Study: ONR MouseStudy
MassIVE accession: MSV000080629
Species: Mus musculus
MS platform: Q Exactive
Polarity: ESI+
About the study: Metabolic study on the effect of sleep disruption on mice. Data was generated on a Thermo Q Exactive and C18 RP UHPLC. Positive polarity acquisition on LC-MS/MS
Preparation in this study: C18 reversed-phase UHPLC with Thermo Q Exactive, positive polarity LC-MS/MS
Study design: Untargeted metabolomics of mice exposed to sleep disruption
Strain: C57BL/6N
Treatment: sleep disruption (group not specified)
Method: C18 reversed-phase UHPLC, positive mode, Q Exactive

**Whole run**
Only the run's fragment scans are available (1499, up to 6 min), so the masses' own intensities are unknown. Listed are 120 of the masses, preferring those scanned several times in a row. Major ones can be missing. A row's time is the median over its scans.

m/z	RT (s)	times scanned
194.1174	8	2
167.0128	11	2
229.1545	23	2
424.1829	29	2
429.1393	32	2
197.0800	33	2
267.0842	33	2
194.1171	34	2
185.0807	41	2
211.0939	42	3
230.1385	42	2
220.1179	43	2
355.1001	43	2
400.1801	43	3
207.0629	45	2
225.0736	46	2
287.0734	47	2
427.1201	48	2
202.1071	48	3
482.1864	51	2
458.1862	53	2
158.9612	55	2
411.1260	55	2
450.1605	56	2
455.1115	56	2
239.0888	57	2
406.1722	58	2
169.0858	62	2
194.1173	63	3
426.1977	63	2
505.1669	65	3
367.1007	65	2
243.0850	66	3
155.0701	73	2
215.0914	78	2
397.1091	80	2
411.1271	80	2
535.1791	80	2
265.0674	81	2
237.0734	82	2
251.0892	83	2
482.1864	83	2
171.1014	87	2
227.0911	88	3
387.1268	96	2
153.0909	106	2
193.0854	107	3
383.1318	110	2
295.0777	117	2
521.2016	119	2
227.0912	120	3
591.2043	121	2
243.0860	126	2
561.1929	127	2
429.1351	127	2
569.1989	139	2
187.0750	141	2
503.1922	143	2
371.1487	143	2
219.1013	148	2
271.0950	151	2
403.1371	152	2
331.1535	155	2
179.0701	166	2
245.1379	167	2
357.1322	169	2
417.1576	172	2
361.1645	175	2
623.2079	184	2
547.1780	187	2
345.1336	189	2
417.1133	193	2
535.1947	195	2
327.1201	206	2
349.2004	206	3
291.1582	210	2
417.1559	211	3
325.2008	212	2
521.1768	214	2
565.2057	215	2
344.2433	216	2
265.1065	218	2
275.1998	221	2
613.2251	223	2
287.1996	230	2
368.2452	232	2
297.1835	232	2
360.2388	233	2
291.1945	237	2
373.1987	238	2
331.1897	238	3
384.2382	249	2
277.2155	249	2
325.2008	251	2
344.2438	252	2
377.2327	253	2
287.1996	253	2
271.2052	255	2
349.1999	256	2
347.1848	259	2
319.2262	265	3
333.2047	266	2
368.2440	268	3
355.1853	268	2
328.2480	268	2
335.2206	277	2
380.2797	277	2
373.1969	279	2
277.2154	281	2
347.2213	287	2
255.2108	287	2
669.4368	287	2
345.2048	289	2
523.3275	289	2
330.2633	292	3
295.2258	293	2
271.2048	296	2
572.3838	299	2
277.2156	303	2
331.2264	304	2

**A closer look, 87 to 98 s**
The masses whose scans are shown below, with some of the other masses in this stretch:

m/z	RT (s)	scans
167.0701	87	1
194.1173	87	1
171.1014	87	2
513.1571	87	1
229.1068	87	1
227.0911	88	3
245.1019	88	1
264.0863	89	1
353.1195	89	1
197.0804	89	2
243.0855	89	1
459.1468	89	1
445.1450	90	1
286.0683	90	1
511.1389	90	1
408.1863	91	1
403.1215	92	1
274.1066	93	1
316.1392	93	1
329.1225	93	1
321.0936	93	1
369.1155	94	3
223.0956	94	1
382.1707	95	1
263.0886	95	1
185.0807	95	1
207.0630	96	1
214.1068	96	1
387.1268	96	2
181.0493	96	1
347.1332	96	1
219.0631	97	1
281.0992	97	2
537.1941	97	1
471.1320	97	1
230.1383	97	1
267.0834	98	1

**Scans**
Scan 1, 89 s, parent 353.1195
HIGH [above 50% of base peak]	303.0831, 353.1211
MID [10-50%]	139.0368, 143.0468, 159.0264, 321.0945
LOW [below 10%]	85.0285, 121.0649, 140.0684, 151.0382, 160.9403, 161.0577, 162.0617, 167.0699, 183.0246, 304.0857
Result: C15H22NaO8+; most likely C15H22O8 as [M+Na]+. No structure assigned. Confidence 0.75.
Peak formulas, by exact mass:
- 85.0285 C4H5O2+
- 139.0368 C5H8NaO3+
- 143.0468 C8H8NaO+
- 151.0382 C8H7O3+
- 159.0264 C4H8NaO5+
- 161.0577 C8H10NaO2+
- 167.0699 C9H11O3+
- 321.0945 C14H18NaO7+ loss of CH4O
- 353.1211 C15H22NaO8+ (precursor)

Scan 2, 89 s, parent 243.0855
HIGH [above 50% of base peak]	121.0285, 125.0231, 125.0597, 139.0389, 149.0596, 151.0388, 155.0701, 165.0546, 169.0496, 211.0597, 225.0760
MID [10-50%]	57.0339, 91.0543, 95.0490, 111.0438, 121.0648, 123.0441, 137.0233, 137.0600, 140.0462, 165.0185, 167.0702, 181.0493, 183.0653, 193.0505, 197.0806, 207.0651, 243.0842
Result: Ion formula C11H15O6+; adduct and structure open. Confidence 1.00.
Peak formulas, by exact mass:
- 57.0339 C3H5O+
- 91.0543 C7H7+
- 95.0490 C6H7O+
- 111.0438 C6H7O2+
- 121.0285 C7H5O2+
- 123.0441 C7H7O2+
- 125.0231 C6H5O3+
- 125.0597 C7H9O2+
- 137.0233 C7H5O3+
- 139.0389 C7H7O3+
- 140.0462 C7H8O3+•
- 149.0596 C9H9O2+ loss of C2H6O4
- 151.0388 C8H7O3+ loss of C3H8O3
- 155.0701 C8H11O3+ loss of C3H4O3
- 165.0185 C8H5O4+
- 165.0546 C9H9O3+ loss of C2H6O3
- 167.0702 C9H11O3+ loss of C2H4O3
- 169.0496 C8H9O4+ loss of C3H6O2
- 181.0493 C9H9O4+ loss of C2H6O2
- 183.0653 C9H11O4+ loss of C2H4O2
- 197.0806 C10H13O4+ loss of CH2O2
- 207.0651 C11H11O4+ loss of 2 H2O
- 211.0597 C10H11O5+ loss of CH4O
- 225.0760 C11H13O5+ loss of H2O
- 243.0842 C11H15O6+ (precursor)

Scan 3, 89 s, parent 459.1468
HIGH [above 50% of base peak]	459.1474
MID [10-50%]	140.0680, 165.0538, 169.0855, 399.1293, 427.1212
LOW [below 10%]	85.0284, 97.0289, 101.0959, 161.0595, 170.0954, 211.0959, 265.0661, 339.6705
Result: Mass differences fit CH4O to 427.1212. Low-mass fragments fit 97.0289 C5H5O2+, 85.0284 C4H5O2+.

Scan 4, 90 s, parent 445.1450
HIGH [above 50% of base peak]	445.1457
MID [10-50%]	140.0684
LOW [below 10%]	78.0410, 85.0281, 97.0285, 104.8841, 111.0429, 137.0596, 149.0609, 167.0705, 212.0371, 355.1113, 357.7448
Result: Low-mass fragments fit 97.0285 C5H5O2+, 85.0281 C4H5O2+.

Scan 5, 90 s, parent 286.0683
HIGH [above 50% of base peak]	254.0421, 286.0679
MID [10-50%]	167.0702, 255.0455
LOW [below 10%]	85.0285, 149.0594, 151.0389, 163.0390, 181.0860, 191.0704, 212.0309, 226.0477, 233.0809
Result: C13H13NNaO5+; most likely C13H13NO5 as [M+Na]+. No structure assigned. Confidence 0.86.
Peak formulas, by exact mass:
- 151.0389 C8H7O3+
- 163.0390 C9H7O3+
- 167.0702 C9H11O3+
- 181.0860 C10H13O3+
- 191.0704 C11H11O3+ loss of C2H2NNaO2
- 226.0477 C11H9NNaO3+ loss of C2H4O2
- 233.0809 C13H13O4+ loss of NNaO
- 254.0421 C12H9NNaO4+ loss of CH4O
- 286.0679 C13H13NNaO5+ (precursor)

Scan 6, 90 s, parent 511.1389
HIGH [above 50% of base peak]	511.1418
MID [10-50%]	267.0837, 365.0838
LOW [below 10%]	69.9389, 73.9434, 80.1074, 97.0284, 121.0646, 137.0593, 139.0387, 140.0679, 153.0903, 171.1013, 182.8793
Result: Tentative composition C21H28NaO13+. A better scan would help confirm this. Confidence 0.66.
Peak formulas, by exact mass:
- 97.0284 C5H5O2+
- 139.0387 C7H7O3+
- 153.0903 C9H13O2+
- 171.1013 C9H15O3+
- 267.0837 C11H16NaO6+
- 365.0838 C15H18NaO9+
- 511.1418 C21H28NaO13+ (precursor)

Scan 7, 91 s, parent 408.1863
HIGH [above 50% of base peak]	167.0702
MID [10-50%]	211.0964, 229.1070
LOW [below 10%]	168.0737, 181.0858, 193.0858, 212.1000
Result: Tentatively COc1cc(CC(O)CO)cc(OC)c1OC1OC(CO)C(O)C(O)C1O or a related isomer (C17H26O10, [M+NH4]+). Confidence 0.53.
Peak formulas, by exact mass:
- 167.0702 C9H11O3+
- 193.0858 C11H13O3+
- 211.0964 C11H15O4+
- 229.1070 C11H17O5+

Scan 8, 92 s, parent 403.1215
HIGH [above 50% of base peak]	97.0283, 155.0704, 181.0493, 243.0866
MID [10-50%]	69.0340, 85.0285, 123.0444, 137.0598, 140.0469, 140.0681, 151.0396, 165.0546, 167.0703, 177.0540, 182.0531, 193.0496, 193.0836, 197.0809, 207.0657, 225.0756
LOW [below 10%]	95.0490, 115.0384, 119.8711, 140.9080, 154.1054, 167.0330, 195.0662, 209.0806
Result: Low-mass fragments fit 155.0704 C8H11O3+, 123.0444 C7H7O2+, 115.0384 C5H7O3+, 97.0283 C5H5O2+, 95.0490 C6H7O+, 85.0285 C4H5O2+, 69.0340 C4H5O+. Tentative formulas, best first: C15H24NaO11+ 0.14.

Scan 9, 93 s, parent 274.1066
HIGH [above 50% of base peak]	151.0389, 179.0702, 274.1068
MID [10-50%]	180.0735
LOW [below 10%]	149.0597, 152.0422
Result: Tentative composition C15H16NO4+. Another ion of the same compound would help confirm this. Confidence 0.58.
Peak formulas, by exact mass:
- 151.0389 C8H7O3+
- 179.0702 C10H11O3+ loss of C5H5NO
- 274.1068 C15H16NO4+ (precursor)

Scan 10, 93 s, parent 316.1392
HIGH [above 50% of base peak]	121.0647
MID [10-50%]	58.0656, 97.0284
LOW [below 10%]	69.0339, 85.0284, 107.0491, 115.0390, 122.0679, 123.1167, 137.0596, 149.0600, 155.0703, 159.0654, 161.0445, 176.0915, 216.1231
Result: C14H22NO7+; most likely C14H18O7 as [M+NH4]+. No structure assigned. Confidence 0.88.
Peak formulas, by exact mass:
- 69.0339 C4H5O+
- 85.0284 C4H5O2+
- 97.0284 C5H5O2+
- 107.0491 C7H7O+
- 115.0390 C5H7O3+
- 123.1167 C9H15+
- 155.0703 C8H11O3+
- 216.1231 C10H18NO4+

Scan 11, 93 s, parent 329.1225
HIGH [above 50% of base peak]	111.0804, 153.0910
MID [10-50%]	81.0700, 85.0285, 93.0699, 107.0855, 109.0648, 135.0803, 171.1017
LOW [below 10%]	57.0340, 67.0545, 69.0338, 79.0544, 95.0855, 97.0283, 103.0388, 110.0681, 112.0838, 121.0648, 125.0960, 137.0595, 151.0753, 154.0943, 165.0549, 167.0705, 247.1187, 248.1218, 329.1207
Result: Tentative composition C15H21O8+. Confidence 0.63.
Peak formulas, by exact mass:
- 67.0545 C5H7+
- 69.0338 C4H5O+
- 79.0544 C6H7+
- 81.0700 C6H9+
- 85.0285 C4H5O2+
- 93.0699 C7H9+
- 103.0388 C4H7O3+
- 107.0855 C8H11+
- 109.0648 C7H9O+
- 111.0804 C7H11O+
- 135.0803 C9H11O+
- 153.0910 C9H13O2+
- 171.1017 C9H15O3+
- 247.1187 C11H19O6+ loss of C4H2O2
- 329.1207 C15H21O8+ (precursor)

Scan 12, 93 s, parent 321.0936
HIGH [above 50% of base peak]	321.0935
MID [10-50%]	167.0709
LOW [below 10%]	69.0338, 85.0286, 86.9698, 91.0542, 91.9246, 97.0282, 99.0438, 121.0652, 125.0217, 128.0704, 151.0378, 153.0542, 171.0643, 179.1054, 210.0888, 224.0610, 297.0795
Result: Appears at about the same time as scan 10, and the two masses fit one molecule, C14H18O7, as [M+NH4]+ there and [M+Na]+ here. So this ion is probably C14H18NaO7+.
Peak formulas, by exact mass:
- 69.0338 C4H5O+
- 85.0286 C4H5O2+
- 91.0542 C7H7+
- 97.0282 C5H5O2+
- 99.0438 C5H7O2+
- 125.0217 C4H6NaO3+
- 153.0542 C8H9O3+
- 167.0709 C9H11O3+
- 171.0643 C8H11O4+
- 210.0888 C11H14O4+•
- 321.0935 C14H18NaO7+ (precursor)

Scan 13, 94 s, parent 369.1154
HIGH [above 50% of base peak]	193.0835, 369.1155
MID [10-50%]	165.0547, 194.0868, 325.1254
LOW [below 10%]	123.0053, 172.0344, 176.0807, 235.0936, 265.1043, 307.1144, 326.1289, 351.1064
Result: C15H22NaO9+; most likely C15H22O9 as [M+Na]+. No structure assigned. Confidence 0.91.
Peak formulas, by exact mass:
- 123.0053 C4H4NaO3+
- 165.0547 C9H9O3+
- 193.0835 C9H14NaO3+
- 265.1043 C12H18NaO5+
- 325.1254 C14H22NaO7+ loss of CO2
- 369.1155 C15H22NaO9+ (precursor)

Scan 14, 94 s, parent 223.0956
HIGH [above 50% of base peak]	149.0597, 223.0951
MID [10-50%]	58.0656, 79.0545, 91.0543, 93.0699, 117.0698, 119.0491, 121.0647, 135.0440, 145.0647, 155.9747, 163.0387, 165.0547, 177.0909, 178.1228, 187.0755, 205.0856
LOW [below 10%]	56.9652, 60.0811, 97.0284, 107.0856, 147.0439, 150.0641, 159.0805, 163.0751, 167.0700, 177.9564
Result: C12H15O4+; most likely C12H14O4 as [M+H]+. No structure assigned. A better scan would help confirm this. Confidence 0.78.
Peak formulas, by exact mass:
- 79.0545 C6H7+
- 91.0543 C7H7+
- 93.0699 C7H9+
- 97.0284 C5H5O2+
- 107.0856 C8H11+
- 117.0698 C9H9+
- 119.0491 C8H7O+
- 135.0440 C8H7O2+ loss of C4H8O2
- 145.0647 C10H9O+ loss of C2H6O3
- 147.0439 C9H7O2+ loss of C3H8O2
- 149.0597 C9H9O2+ loss of C3H6O2
- 159.0805 C11H11O+ loss of CH2O2 + H2O
- 163.0387 C9H7O3+ loss of C3H8O
- 163.0751 C10H11O2+ loss of C2H4O2
- 165.0547 C9H9O3+ loss of C3H6O
- 167.0700 C9H11O3+ loss of C3H4O
- 177.0909 C11H13O2+ loss of CH2O2
- 187.0755 C12H11O2+ loss of 2 H2O
- 205.0856 C12H13O3+ loss of H2O
- 223.0951 C12H15O4+ (precursor)

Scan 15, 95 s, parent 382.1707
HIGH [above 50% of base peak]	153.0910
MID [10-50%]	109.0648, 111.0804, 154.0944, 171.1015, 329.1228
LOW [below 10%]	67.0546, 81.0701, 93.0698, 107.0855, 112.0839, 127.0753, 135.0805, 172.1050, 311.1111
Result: Tentative composition C15H28NO10+. Confidence 0.61.
Peak formulas, by exact mass:
- 81.0701 C6H9+
- 93.0698 C7H9+
- 107.0855 C8H11+
- 109.0648 C7H9O+
- 111.0804 C7H11O+
- 135.0805 C9H11O+
- 153.0910 C9H13O2+
- 171.1015 C9H15O3+
- 329.1228 C15H21O8+ loss of 2 H2O + NH3

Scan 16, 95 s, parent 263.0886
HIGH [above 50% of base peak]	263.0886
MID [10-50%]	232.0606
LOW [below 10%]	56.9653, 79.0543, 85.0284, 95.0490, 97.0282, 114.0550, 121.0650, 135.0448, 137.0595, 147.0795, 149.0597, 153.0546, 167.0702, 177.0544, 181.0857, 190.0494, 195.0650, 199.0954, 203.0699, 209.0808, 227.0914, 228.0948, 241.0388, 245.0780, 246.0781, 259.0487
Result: Tentative composition C12H16NaO5+. Another ion of the same compound would help confirm this. Confidence 0.70.
Peak formulas, by exact mass:
- 79.0543 C6H7+
- 85.0284 C4H5O2+
- 95.0490 C6H7O+
- 97.0282 C5H5O2+
- 135.0448 C8H7O2+
- 147.0795 C10H11O+
- 149.0597 C9H9O2+
- 153.0546 C8H9O3+
- 167.0702 C9H11O3+ loss of C3H5NaO2
- 177.0544 C10H9O3+
- 181.0857 C10H13O3+ loss of C2H3NaO2
- 195.0650 C10H11O4+ loss of C2H5NaO
- 199.0954 C10H15O4+ loss of C2HNaO
- 203.0699 C12H11O3+
- 209.0808 C11H13O4+ loss of CH3NaO
- 227.0914 C11H15O5+ loss of CHNa
- 245.0780 C12H14NaO4+ loss of H2O
- 263.0886 C12H16NaO5+ (precursor)

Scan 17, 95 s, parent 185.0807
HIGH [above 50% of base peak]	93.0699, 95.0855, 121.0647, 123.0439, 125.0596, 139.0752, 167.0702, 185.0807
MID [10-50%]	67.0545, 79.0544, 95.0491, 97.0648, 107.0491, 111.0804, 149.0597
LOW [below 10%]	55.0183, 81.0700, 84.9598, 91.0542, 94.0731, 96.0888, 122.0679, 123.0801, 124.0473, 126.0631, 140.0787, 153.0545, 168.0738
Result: Ion formula C9H13O4+; adduct and structure open. Confidence 1.00.
Peak formulas, by exact mass:
- 67.0545 C5H7+
- 79.0544 C6H7+
- 81.0700 C6H9+
- 91.0542 C7H7+ loss of C2H6O4
- 93.0699 C7H9+ loss of C2H4O4
- 95.0491 C6H7O+ loss of C3H6O3
- 95.0855 C7H11+ loss of C2H2O4
- 97.0648 C6H9O+ loss of C3H4O3
- 107.0491 C7H7O+ loss of C2H6O3
- 111.0804 C7H11O+ loss of C2H2O3
- 123.0439 C7H7O2+ loss of C2H6O2
- 123.0801 C8H11O+ loss of CH2O3
- 125.0596 C7H9O2+ loss of C2H4O2
- 139.0752 C8H11O2+ loss of CH2O2
- 149.0597 C9H9O2+ loss of 2 H2O
- 153.0545 C8H9O3+ loss of CH4O
- 167.0702 C9H11O3+ loss of H2O
- 185.0807 C9H13O4+ (precursor)

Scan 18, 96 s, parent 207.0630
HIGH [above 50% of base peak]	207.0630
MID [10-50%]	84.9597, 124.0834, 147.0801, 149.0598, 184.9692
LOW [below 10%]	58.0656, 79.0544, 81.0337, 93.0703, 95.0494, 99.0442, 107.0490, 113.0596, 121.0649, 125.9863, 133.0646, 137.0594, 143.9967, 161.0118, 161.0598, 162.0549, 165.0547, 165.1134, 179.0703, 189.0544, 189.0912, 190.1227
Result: Tentative composition C9H12NaO4+. Another ion of the same compound would help confirm this.

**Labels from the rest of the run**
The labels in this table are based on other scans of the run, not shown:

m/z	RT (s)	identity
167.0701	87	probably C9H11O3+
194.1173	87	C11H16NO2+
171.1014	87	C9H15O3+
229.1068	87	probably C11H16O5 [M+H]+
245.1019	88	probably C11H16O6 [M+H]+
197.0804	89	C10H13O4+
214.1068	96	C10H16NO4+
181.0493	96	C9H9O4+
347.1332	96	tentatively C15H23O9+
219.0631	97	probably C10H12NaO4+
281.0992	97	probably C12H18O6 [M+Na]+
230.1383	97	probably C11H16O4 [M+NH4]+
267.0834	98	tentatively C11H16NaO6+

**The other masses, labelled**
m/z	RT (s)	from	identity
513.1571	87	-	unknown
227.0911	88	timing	probably [M+H-H2O]+ of the molecule that gives 245.1019 (C11H16O6)
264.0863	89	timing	probably [M+H]+ of the molecule that gives 286.0683 (C13H13NO5)
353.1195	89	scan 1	probably C15H22O8 [M+Na]+
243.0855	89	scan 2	C11H15O6+
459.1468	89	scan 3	unknown
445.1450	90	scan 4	unknown
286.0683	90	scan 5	probably C13H13NO5 [M+Na]+
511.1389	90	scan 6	tentatively C21H28NaO13+
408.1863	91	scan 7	tentatively COc1cc(CC(O)CO)cc(OC)c1OC1OC(CO)C(O)C(O)C1O or an isomer, C17H26O10 [M+NH4]+
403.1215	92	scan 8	unknown
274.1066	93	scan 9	tentatively C15H16NO4+
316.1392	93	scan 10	probably C14H18O7 [M+NH4]+
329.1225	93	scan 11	tentatively C15H21O8+
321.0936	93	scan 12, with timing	probably [M+Na]+ of the molecule that gives 316.1392 (C14H18O7)
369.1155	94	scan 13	probably C15H22O9 [M+Na]+
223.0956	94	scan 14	probably C12H14O4 [M+H]+
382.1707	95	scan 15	tentatively C15H28NO10+
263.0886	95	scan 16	tentatively C12H16NaO5+
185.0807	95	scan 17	C9H13O4+
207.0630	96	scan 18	tentatively C9H12NaO4+
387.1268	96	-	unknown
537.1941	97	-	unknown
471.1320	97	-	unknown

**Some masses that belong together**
- At 88 s, 2 masses probably come from one molecule, C11H16O6: 245.1019 [M+H]+ and 227.0911 [M+H-H2O]+.
- At 90 s, 2 masses probably come from one molecule, C13H13NO5: 286.0683 [M+Na]+ and 264.0863 [M+H]+.
- At 93 s, 2 masses probably come from one molecule, C14H18O7: 316.1392 [M+NH4]+ and 321.0936 [M+Na]+.